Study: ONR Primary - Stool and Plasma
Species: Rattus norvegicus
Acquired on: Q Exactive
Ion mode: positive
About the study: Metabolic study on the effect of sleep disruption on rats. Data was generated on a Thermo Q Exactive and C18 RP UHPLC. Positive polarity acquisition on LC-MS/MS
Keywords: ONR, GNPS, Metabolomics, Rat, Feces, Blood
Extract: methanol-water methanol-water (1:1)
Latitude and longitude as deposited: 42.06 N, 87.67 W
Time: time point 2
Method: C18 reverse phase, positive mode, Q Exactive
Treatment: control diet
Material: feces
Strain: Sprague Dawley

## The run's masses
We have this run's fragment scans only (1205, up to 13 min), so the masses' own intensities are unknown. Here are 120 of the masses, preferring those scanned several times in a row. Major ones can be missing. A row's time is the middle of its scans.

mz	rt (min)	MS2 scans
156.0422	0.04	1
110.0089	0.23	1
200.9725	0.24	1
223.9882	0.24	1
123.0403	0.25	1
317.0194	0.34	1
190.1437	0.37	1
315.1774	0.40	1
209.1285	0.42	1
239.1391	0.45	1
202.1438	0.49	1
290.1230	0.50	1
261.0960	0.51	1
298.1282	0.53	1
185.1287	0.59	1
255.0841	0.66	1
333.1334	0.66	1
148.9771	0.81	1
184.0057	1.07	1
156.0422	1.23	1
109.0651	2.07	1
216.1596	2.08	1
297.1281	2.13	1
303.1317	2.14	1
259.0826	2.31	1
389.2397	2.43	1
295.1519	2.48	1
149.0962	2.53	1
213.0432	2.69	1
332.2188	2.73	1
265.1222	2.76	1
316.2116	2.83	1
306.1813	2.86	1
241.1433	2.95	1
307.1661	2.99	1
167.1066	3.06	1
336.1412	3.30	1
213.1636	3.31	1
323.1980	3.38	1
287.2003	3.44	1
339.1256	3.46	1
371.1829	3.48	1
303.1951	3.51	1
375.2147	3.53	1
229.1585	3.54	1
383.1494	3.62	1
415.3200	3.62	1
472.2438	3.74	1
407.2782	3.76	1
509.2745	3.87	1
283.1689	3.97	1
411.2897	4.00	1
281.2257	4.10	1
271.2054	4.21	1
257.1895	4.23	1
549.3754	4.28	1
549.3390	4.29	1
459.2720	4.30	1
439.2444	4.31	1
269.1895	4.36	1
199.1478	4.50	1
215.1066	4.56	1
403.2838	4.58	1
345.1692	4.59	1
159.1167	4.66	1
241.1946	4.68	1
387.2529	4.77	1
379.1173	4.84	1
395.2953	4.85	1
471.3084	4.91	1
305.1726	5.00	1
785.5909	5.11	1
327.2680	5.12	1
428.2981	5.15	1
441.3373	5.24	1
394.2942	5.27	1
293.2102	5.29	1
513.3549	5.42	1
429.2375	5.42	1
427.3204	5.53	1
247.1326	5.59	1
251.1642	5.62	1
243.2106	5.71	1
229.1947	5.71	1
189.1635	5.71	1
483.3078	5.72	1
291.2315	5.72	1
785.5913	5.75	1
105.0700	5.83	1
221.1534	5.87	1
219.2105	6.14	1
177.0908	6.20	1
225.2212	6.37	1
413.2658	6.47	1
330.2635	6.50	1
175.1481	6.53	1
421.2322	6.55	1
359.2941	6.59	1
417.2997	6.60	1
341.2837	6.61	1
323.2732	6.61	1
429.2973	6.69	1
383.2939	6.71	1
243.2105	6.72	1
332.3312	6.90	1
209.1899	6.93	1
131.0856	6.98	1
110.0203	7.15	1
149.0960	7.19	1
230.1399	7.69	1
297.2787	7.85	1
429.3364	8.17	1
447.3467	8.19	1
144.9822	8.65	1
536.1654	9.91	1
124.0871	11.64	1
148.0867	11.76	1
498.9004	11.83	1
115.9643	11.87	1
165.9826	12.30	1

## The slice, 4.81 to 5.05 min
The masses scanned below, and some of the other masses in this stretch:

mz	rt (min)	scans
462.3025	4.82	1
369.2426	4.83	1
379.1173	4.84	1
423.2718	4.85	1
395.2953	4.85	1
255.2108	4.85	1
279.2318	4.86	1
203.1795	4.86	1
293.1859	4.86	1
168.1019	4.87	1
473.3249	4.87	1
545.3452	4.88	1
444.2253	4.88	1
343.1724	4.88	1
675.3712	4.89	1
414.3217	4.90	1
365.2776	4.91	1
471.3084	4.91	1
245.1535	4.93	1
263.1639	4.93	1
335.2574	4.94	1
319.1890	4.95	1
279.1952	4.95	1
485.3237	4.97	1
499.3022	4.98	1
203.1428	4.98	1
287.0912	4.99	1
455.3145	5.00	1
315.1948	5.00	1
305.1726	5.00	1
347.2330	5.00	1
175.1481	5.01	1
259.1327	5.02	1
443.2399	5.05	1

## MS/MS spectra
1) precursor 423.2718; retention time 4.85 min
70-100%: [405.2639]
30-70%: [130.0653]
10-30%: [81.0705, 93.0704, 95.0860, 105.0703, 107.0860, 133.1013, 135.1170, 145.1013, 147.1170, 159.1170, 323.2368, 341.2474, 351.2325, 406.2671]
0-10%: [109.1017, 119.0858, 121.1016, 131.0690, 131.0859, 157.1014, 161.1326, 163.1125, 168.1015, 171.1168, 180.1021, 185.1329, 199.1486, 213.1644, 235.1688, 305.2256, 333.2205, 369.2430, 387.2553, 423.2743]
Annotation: Likely formula C24H38O6 ([M+H]+, ion C24H39O6+).
Peaks:
  81.0705 C6H9+
  93.0704 C7H9+
  95.0860 C7H11+
  105.0703 C8H9+
  107.0860 C8H11+
  109.1017 C8H13+
  119.0858 C9H11+
  121.1016 C9H13+
  131.0859 C10H11+
  133.1013 C10H13+
  135.1170 C10H15+
  145.1013 C11H13+
  147.1170 C11H15+
  157.1014 C12H13+
  159.1170 C12H15+
  161.1326 C12H17+
  163.1125 C11H15O+
  171.1168 C13H15+
  185.1329 C14H17+
  199.1486 C15H19+
  213.1644 C16H21+
  323.2368 C23H31O+
  341.2474 C23H33O2+
  351.2325 C24H31O2+
  369.2430 C24H33O3+
  405.2639 C24H37O5+
  423.2743 C24H39O6+ (precursor)

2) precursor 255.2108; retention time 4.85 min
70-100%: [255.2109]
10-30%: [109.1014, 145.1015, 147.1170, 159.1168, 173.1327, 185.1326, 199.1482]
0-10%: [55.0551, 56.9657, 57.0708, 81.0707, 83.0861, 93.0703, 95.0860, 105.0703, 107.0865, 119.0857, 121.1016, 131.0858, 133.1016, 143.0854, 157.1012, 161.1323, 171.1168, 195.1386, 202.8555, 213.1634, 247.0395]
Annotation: Ion formula C19H27+; adduct and structure open.
Peaks:
  55.0551 C4H7+
  57.0708 C4H9+
  81.0707 C6H9+
  83.0861 C6H11+
  93.0703 C7H9+
  95.0860 C7H11+
  105.0703 C8H9+
  107.0865 C8H11+
  109.1014 C8H13+
  119.0857 C9H11+
  121.1016 C9H13+
  131.0858 C10H11+
  133.1016 C10H13+
  143.0854 C11H11+
  145.1015 C11H13+
  147.1170 C11H15+
  157.1012 C12H13+
  159.1168 C12H15+
  161.1323 C12H17+
  171.1168 C13H15+
  173.1327 C13H17+
  185.1326 C14H17+
  199.1482 C15H19+
  213.1634 C16H21+
  255.2109 C19H27+ (precursor)

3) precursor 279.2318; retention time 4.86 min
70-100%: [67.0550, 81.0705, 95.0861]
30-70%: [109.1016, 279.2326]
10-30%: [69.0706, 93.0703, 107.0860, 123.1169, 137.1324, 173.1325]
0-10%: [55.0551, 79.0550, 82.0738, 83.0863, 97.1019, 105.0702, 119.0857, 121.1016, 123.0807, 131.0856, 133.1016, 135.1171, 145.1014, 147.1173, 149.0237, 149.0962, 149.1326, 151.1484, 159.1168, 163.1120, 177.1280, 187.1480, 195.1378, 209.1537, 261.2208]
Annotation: Ion formula C18H31O2+; adduct and structure open. Class: Fatty Acyls.
Peaks:
  55.0551 C4H7+
  67.0550 C5H7+
  69.0706 C5H9+
  79.0550 C6H7+
  81.0705 C6H9+
  83.0863 C6H11+
  93.0703 C7H9+
  95.0861 C7H11+
  105.0702 C8H9+
  107.0860 C8H11+
  109.1016 C8H13+
  119.0857 C9H11+
  121.1016 C9H13+
  123.1169 C9H15+
  131.0856 C10H11+
  133.1016 C10H13+
  135.1171 C10H15+
  137.1324 C10H17+
  145.1014 C11H13+
  147.1173 C11H15+
  149.0962 C10H13O+
  149.1326 C11H17+
  151.1484 C11H19+
  163.1120 C11H15O+
  177.1280 C12H17O+
  195.1378 C12H19O2+
  209.1537 C13H21O2+
  279.2326 C18H31O2+ (precursor)

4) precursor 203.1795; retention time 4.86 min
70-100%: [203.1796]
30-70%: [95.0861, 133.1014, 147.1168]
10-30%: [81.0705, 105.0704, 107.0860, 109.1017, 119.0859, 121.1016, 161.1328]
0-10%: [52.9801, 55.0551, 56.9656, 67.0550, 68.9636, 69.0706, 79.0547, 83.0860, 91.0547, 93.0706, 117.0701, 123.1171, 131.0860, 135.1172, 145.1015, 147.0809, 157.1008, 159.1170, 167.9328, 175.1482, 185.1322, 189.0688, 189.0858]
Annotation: Ion formula C15H23+; adduct and structure open.
Peaks:
  55.0551 C4H7+
  67.0550 C5H7+
  69.0706 C5H9+
  79.0547 C6H7+
  81.0705 C6H9+
  83.0860 C6H11+
  91.0547 C7H7+
  93.0706 C7H9+
  95.0861 C7H11+
  105.0704 C8H9+
  107.0860 C8H11+
  109.1017 C8H13+
  117.0701 C9H9+
  119.0859 C9H11+
  121.1016 C9H13+
  123.1171 C9H15+
  131.0860 C10H11+
  133.1014 C10H13+
  135.1172 C10H15+
  145.1015 C11H13+
  147.1168 C11H15+
  159.1170 C12H15+
  161.1328 C12H17+
  175.1482 C13H19+
  203.1796 C15H23+ (precursor)

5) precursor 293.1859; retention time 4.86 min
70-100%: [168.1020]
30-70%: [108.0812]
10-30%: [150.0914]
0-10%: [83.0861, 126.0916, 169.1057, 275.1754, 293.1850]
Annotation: Ion formula C16H25N2O3+; adduct and structure open.
Peaks:
  83.0861 C6H11+
  108.0812 C7H10N+
  126.0916 C7H12NO+
  150.0914 C9H12NO+
  168.1020 C9H14NO2+
  275.1754 C16H23N2O2+
  293.1850 C16H25N2O3+ (precursor)

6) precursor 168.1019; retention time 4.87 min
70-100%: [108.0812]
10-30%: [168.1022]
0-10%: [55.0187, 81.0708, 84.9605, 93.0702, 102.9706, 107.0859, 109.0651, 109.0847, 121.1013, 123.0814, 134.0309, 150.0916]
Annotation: Likely formula C9H13NO2 ([M+H]+, ion C9H14NO2+).
Peaks:
  107.0859 C8H11+
  108.0812 C7H10N+
  150.0916 C9H12NO+
  168.1022 C9H14NO2+ (precursor)

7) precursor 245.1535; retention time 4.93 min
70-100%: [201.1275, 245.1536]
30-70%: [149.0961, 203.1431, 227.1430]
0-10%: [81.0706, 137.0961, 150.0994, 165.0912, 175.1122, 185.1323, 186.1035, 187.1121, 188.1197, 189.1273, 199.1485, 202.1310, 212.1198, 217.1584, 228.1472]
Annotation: Ion formula C16H21O2+; adduct and structure open. Class: Benzopyrans.
Peaks:
  81.0706 C6H9+
  149.0961 C10H13O+
  175.1122 C12H15O+
  189.1273 C13H17O+
  201.1275 C14H17O+
  203.1431 C14H19O+
  227.1430 C16H19O+
  245.1536 C16H21O2+ (precursor)

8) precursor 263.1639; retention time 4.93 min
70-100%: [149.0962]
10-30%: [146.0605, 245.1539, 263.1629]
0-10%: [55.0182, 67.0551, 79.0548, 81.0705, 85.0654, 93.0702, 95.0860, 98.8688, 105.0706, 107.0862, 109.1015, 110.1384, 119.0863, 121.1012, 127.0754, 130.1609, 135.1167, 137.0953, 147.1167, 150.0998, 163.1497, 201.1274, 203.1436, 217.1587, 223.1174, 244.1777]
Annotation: Likely formula C16H22O3 ([M+H]+, ion C16H23O3+).
Peaks:
  81.0705 C6H9+
  93.0702 C7H9+
  95.0860 C7H11+
  105.0706 C8H9+
  107.0862 C8H11+
  109.1015 C8H13+
  121.1012 C9H13+
  127.0754 C7H11O2+
  149.0962 C10H13O+
  201.1274 C14H17O+
  203.1436 C14H19O+
  245.1539 C16H21O2+
  263.1629 C16H23O3+ (precursor)
Structure candidates for C16H22O3 [M+H]+, most likely first:
  Cc1cc(C)c2c(c1C)OC(C)(CCC(=O)O)CC2 (in silico) (6%)
  CC(=CCc1c(O)cc(C)c(C)c1C)CCC(=O)O (5%)
  something else (89%)

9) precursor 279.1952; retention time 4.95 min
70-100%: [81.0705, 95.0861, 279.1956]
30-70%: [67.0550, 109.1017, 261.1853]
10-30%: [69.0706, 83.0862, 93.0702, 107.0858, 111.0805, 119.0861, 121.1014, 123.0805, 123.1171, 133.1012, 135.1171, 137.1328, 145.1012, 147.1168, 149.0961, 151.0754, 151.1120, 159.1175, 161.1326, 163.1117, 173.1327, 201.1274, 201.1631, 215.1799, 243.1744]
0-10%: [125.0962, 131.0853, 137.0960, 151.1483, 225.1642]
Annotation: Ion formula C17H27O3+; adduct and structure open.
Peaks:
  67.0550 C5H7+
  69.0706 C5H9+
  81.0705 C6H9+
  83.0862 C6H11+
  93.0702 C7H9+
  95.0861 C7H11+
  107.0858 C8H11+
  109.1017 C8H13+
  111.0805 C7H11O+
  119.0861 C9H11+
  121.1014 C9H13+
  123.0805 C8H11O+
  123.1171 C9H15+
  125.0962 C8H13O+
  131.0853 C10H11+
  133.1012 C10H13+
  135.1171 C10H15+
  137.0960 C9H13O+
  137.1328 C10H17+
  145.1012 C11H13+
  147.1168 C11H15+
  149.0961 C10H13O+
  151.0754 C9H11O2+
  151.1120 C10H15O+
  151.1483 C11H19+
  159.1175 C12H15+
  161.1326 C12H17+
  163.1117 C11H15O+
  173.1327 C13H17+
  201.1274 C14H17O+
  215.1799 C16H23+
  225.1642 C17H21+
  243.1744 C17H23O+
  261.1853 C17H25O2+
  279.1956 C17H27O3+ (precursor)

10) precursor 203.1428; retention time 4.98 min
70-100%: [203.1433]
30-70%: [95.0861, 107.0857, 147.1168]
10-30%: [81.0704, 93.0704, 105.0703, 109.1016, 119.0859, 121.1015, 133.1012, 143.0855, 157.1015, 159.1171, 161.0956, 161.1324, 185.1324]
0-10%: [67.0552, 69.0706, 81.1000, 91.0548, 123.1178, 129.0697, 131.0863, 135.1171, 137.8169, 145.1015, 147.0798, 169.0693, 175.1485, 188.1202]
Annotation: Ion formula C14H19O+; adduct and structure open.
Peaks:
  67.0552 C5H7+
  69.0706 C5H9+
  81.0704 C6H9+
  91.0548 C7H7+
  93.0704 C7H9+
  95.0861 C7H11+
  105.0703 C8H9+
  107.0857 C8H11+
  109.1016 C8H13+
  119.0859 C9H11+
  121.1015 C9H13+
  123.1178 C9H15+
  129.0697 C10H9+
  131.0863 C10H11+
  133.1012 C10H13+
  135.1171 C10H15+
  143.0855 C11H11+
  145.1015 C11H13+
  147.0798 C10H11O+
  147.1168 C11H15+
  157.1015 C12H13+
  159.1171 C12H15+
  161.0956 C11H13O+
  161.1324 C12H17+
  175.1485 C13H19+
  185.1324 C14H17+
  188.1202 C13H16O+•
  203.1433 C14H19O+ (precursor)

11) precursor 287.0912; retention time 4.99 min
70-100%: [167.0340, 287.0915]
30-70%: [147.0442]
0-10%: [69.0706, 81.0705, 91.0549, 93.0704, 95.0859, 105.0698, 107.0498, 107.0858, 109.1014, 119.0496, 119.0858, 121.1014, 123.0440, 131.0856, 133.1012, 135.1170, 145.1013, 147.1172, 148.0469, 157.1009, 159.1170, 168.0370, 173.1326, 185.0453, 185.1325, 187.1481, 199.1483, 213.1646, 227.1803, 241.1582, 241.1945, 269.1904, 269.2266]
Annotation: C16H14O5, [M+H]+: Sakuranetin or an isomer (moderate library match). COc1cc(O)c2c(c1)OC(c1ccc(O)cc1)CC2=O. Belongs to Flavonoids.
Peaks:
  91.0549 C7H7+
  107.0498 C7H7O+
  119.0496 C8H7O+
  123.0440 C7H7O2+
  147.0442 C9H7O2+
  167.0340 C8H7O4+
  287.0915 C16H15O5+ (precursor)

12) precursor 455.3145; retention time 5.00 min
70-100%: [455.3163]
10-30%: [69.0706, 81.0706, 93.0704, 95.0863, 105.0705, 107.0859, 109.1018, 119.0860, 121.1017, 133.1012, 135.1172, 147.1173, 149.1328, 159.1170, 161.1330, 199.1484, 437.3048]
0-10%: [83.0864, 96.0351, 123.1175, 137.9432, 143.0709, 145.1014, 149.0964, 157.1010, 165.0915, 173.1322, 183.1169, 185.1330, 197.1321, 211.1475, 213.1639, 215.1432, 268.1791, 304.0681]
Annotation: Ion formula C29H43O4+; adduct and structure open.
Peaks:
  69.0706 C5H9+
  81.0706 C6H9+
  83.0864 C6H11+
  93.0704 C7H9+
  95.0863 C7H11+
  105.0705 C8H9+
  107.0859 C8H11+
  109.1018 C8H13+
  119.0860 C9H11+
  121.1017 C9H13+
  123.1175 C9H15+
  133.1012 C10H13+
  135.1172 C10H15+
  143.0709 C7H11O3+
  145.1014 C11H13+
  147.1173 C11H15+
  149.0964 C10H13O+
  149.1328 C11H17+
  157.1010 C12H13+
  159.1170 C12H15+
  161.1330 C12H17+
  165.0915 C10H13O2+
  173.1322 C13H17+
  183.1169 C14H15+
  185.1330 C14H17+
  197.1321 C15H17+
  199.1484 C15H19+
  213.1639 C16H21+
  215.1432 C15H19O+
  437.3048 C29H41O3+
  455.3163 C29H43O4+ (precursor)

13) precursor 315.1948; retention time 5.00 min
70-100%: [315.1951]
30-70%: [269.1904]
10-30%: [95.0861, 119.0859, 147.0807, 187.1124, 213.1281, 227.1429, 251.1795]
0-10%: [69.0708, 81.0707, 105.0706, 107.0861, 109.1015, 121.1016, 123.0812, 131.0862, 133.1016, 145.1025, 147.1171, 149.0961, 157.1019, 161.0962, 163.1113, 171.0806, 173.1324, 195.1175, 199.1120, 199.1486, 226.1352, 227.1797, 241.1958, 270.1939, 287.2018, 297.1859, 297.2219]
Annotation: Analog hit: 7-hydroxy-1,4a-dimethyl-9-oxo-7-propan-2-yl-2,3,4,4b,5,6,10,10a-octahydrophenanthrene-1-carboxylic acid | CC(C)C1(O)C=C2C(=O)CC3C(C)(C(=O)O)CCCC3(C)C2CC1 | [M+H-H2O]+ | delta -2.0157 | -H2. That gives C20H27O3+. Treat the relationship as a lead only.
Peaks:
  81.0707 C6H9+
  95.0861 C7H11+
  105.0706 C8H9+
  107.0861 C8H11+
  109.1015 C8H13+
  119.0859 C9H11+
  121.1016 C9H13+
  123.0812 C8H11O+
  131.0862 C10H11+
  133.1016 C10H13+
  147.0807 C10H11O+
  147.1171 C11H15+
  149.0961 C10H13O+
  157.1019 C12H13+
  161.0962 C11H13O+
  163.1113 C11H15O+
  173.1324 C13H17+
  187.1124 C13H15O+
  195.1175 C15H15+
  199.1120 C14H15O+
  199.1486 C15H19+
  213.1281 C15H17O+
  227.1429 C16H19O+
  227.1797 C17H23+
  241.1958 C18H25+
  251.1795 C19H23+
  269.1904 C19H25O+
  297.1859 C20H25O2+
  315.1951 C20H27O3+ (precursor)

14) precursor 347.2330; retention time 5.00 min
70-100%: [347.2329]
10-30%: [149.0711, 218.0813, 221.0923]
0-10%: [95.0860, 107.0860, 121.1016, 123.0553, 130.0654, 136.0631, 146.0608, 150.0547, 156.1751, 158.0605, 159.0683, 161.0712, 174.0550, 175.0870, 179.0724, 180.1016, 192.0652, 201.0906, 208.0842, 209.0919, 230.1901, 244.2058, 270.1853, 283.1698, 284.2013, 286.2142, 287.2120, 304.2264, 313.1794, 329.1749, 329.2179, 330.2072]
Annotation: Likely formula C20H30N2O3 ([M+H]+, ion C20H31N2O3+).
Peaks:
  95.0860 C7H11+
  107.0860 C8H11+
  121.1016 C9H13+
  123.0553 C6H7N2O+
  130.0654 C9H8N+
  136.0631 C7H8N2O+•
  146.0608 C9H8NO+
  149.0711 C8H9N2O+
  150.0547 C8H8NO2+
  156.1751 C10H22N+
  158.0605 C10H8NO+
  159.0683 C10H9NO+•
  161.0712 C9H9N2O+
  174.0550 C10H8NO2+
  175.0870 C10H11N2O+
  180.1016 C10H14NO2+
  192.0652 C10H10NO3+
  201.0906 C13H13O2+
  208.0842 C10H12N2O3+•
  209.0919 C10H13N2O3+
  218.0813 C12H12NO3+
  221.0923 C11H13N2O3+
  230.1901 C16H24N+
  244.2058 C17H26N+
  270.1853 C18H24NO+
  283.1698 C19H23O2+
  284.2013 C19H26NO+
  287.2120 C18H27N2O+
  330.2072 C20H28NO3+
  347.2329 C20H31N2O3+ (precursor)

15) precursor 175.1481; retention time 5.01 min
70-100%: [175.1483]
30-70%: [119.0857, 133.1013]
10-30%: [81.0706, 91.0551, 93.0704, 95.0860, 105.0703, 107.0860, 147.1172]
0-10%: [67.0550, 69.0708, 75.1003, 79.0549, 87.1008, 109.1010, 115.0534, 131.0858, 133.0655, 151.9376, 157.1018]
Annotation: Ion formula C13H19+; adduct and structure open.
Peaks:
  67.0550 C5H7+
  69.0708 C5H9+
  79.0549 C6H7+
  81.0706 C6H9+
  91.0551 C7H7+
  93.0704 C7H9+
  95.0860 C7H11+
  105.0703 C8H9+
  107.0860 C8H11+
  109.1010 C8H13+
  119.0857 C9H11+
  131.0858 C10H11+
  133.1013 C10H13+
  147.1172 C11H15+
  175.1483 C13H19+ (precursor)

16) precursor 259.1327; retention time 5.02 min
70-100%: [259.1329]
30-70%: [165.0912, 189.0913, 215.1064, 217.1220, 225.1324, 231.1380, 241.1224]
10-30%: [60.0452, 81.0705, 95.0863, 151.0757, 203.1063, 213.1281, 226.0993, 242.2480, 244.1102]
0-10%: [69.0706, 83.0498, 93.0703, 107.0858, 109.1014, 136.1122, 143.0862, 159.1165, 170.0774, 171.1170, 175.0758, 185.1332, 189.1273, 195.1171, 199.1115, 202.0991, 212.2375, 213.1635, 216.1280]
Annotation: Ion formula C16H19O3+; adduct and structure open.
Peaks:
  69.0706 C5H9+
  81.0705 C6H9+
  83.0498 C5H7O+
  93.0703 C7H9+
  95.0863 C7H11+
  107.0858 C8H11+
  109.1014 C8H13+
  143.0862 C11H11+
  151.0757 C9H11O2+
  159.1165 C12H15+
  165.0912 C10H13O2+
  171.1170 C13H15+
  175.0758 C11H11O2+
  185.1332 C14H17+
  189.0913 C12H13O2+
  189.1273 C13H17O+
  195.1171 C15H15+
  199.1115 C14H15O+
  203.1063 C13H15O2+
  213.1281 C15H17O+
  215.1064 C14H15O2+
  217.1220 C14H17O2+
  226.0993 C15H14O2+•
  231.1380 C15H19O2+
  241.1224 C16H17O2+
  244.1102 C15H16O3+•
  259.1329 C16H19O3+ (precursor)
Structure candidates for C16H20O4 [M+H-H2O]+, most likely first:
  CC(=CCC1=C(C)C(=O)C(C)=C(C)C1=O)CCC(=O)O (22%)
  Cc1c(C)c(O)c(C=CC2(C)CCC(=O)O2)c(C)c1O (14%)
  something else (64%)

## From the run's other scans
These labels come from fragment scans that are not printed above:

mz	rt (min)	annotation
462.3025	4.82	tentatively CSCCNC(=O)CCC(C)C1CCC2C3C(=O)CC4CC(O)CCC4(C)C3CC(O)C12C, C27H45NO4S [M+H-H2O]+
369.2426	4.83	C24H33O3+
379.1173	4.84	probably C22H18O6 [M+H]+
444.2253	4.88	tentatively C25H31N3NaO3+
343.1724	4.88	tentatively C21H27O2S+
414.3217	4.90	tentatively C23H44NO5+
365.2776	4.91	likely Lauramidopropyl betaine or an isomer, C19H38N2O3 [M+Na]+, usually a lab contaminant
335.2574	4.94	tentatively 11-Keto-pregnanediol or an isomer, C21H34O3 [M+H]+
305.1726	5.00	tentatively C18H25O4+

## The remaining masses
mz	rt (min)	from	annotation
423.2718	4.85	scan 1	probably C24H38O6 [M+H]+
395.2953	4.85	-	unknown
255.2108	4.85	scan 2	C19H27+
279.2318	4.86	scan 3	C18H31O2+
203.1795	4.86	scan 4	C15H23+
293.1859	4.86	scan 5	C16H25N2O3+
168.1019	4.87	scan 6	probably C9H13NO2 [M+H]+
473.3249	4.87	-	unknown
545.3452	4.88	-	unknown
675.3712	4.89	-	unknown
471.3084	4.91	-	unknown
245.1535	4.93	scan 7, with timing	probably [M+H-H2O]+ of the molecule that gives 263.1639 (C16H22O3)
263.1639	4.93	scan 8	probably C16H22O3 [M+H]+
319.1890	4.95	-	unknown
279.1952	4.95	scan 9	C17H27O3+
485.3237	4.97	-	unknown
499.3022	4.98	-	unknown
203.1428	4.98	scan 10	C14H19O+
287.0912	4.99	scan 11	tentatively Sakuranetin or an isomer, C16H14O5 [M+H]+
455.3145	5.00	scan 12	C29H43O4+
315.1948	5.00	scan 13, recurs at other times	C20H27O3+ (perhaps background, or a peak's tail)
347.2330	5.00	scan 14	probably C20H30N2O3 [M+H]+
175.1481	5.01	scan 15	C13H19+
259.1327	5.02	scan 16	C16H19O3+
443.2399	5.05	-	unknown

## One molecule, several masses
- At 4.93 min, 2 masses probably come from one molecule, C16H22O3: 263.1639 [M+H]+ and 245.1535 [M+H-H2O]+.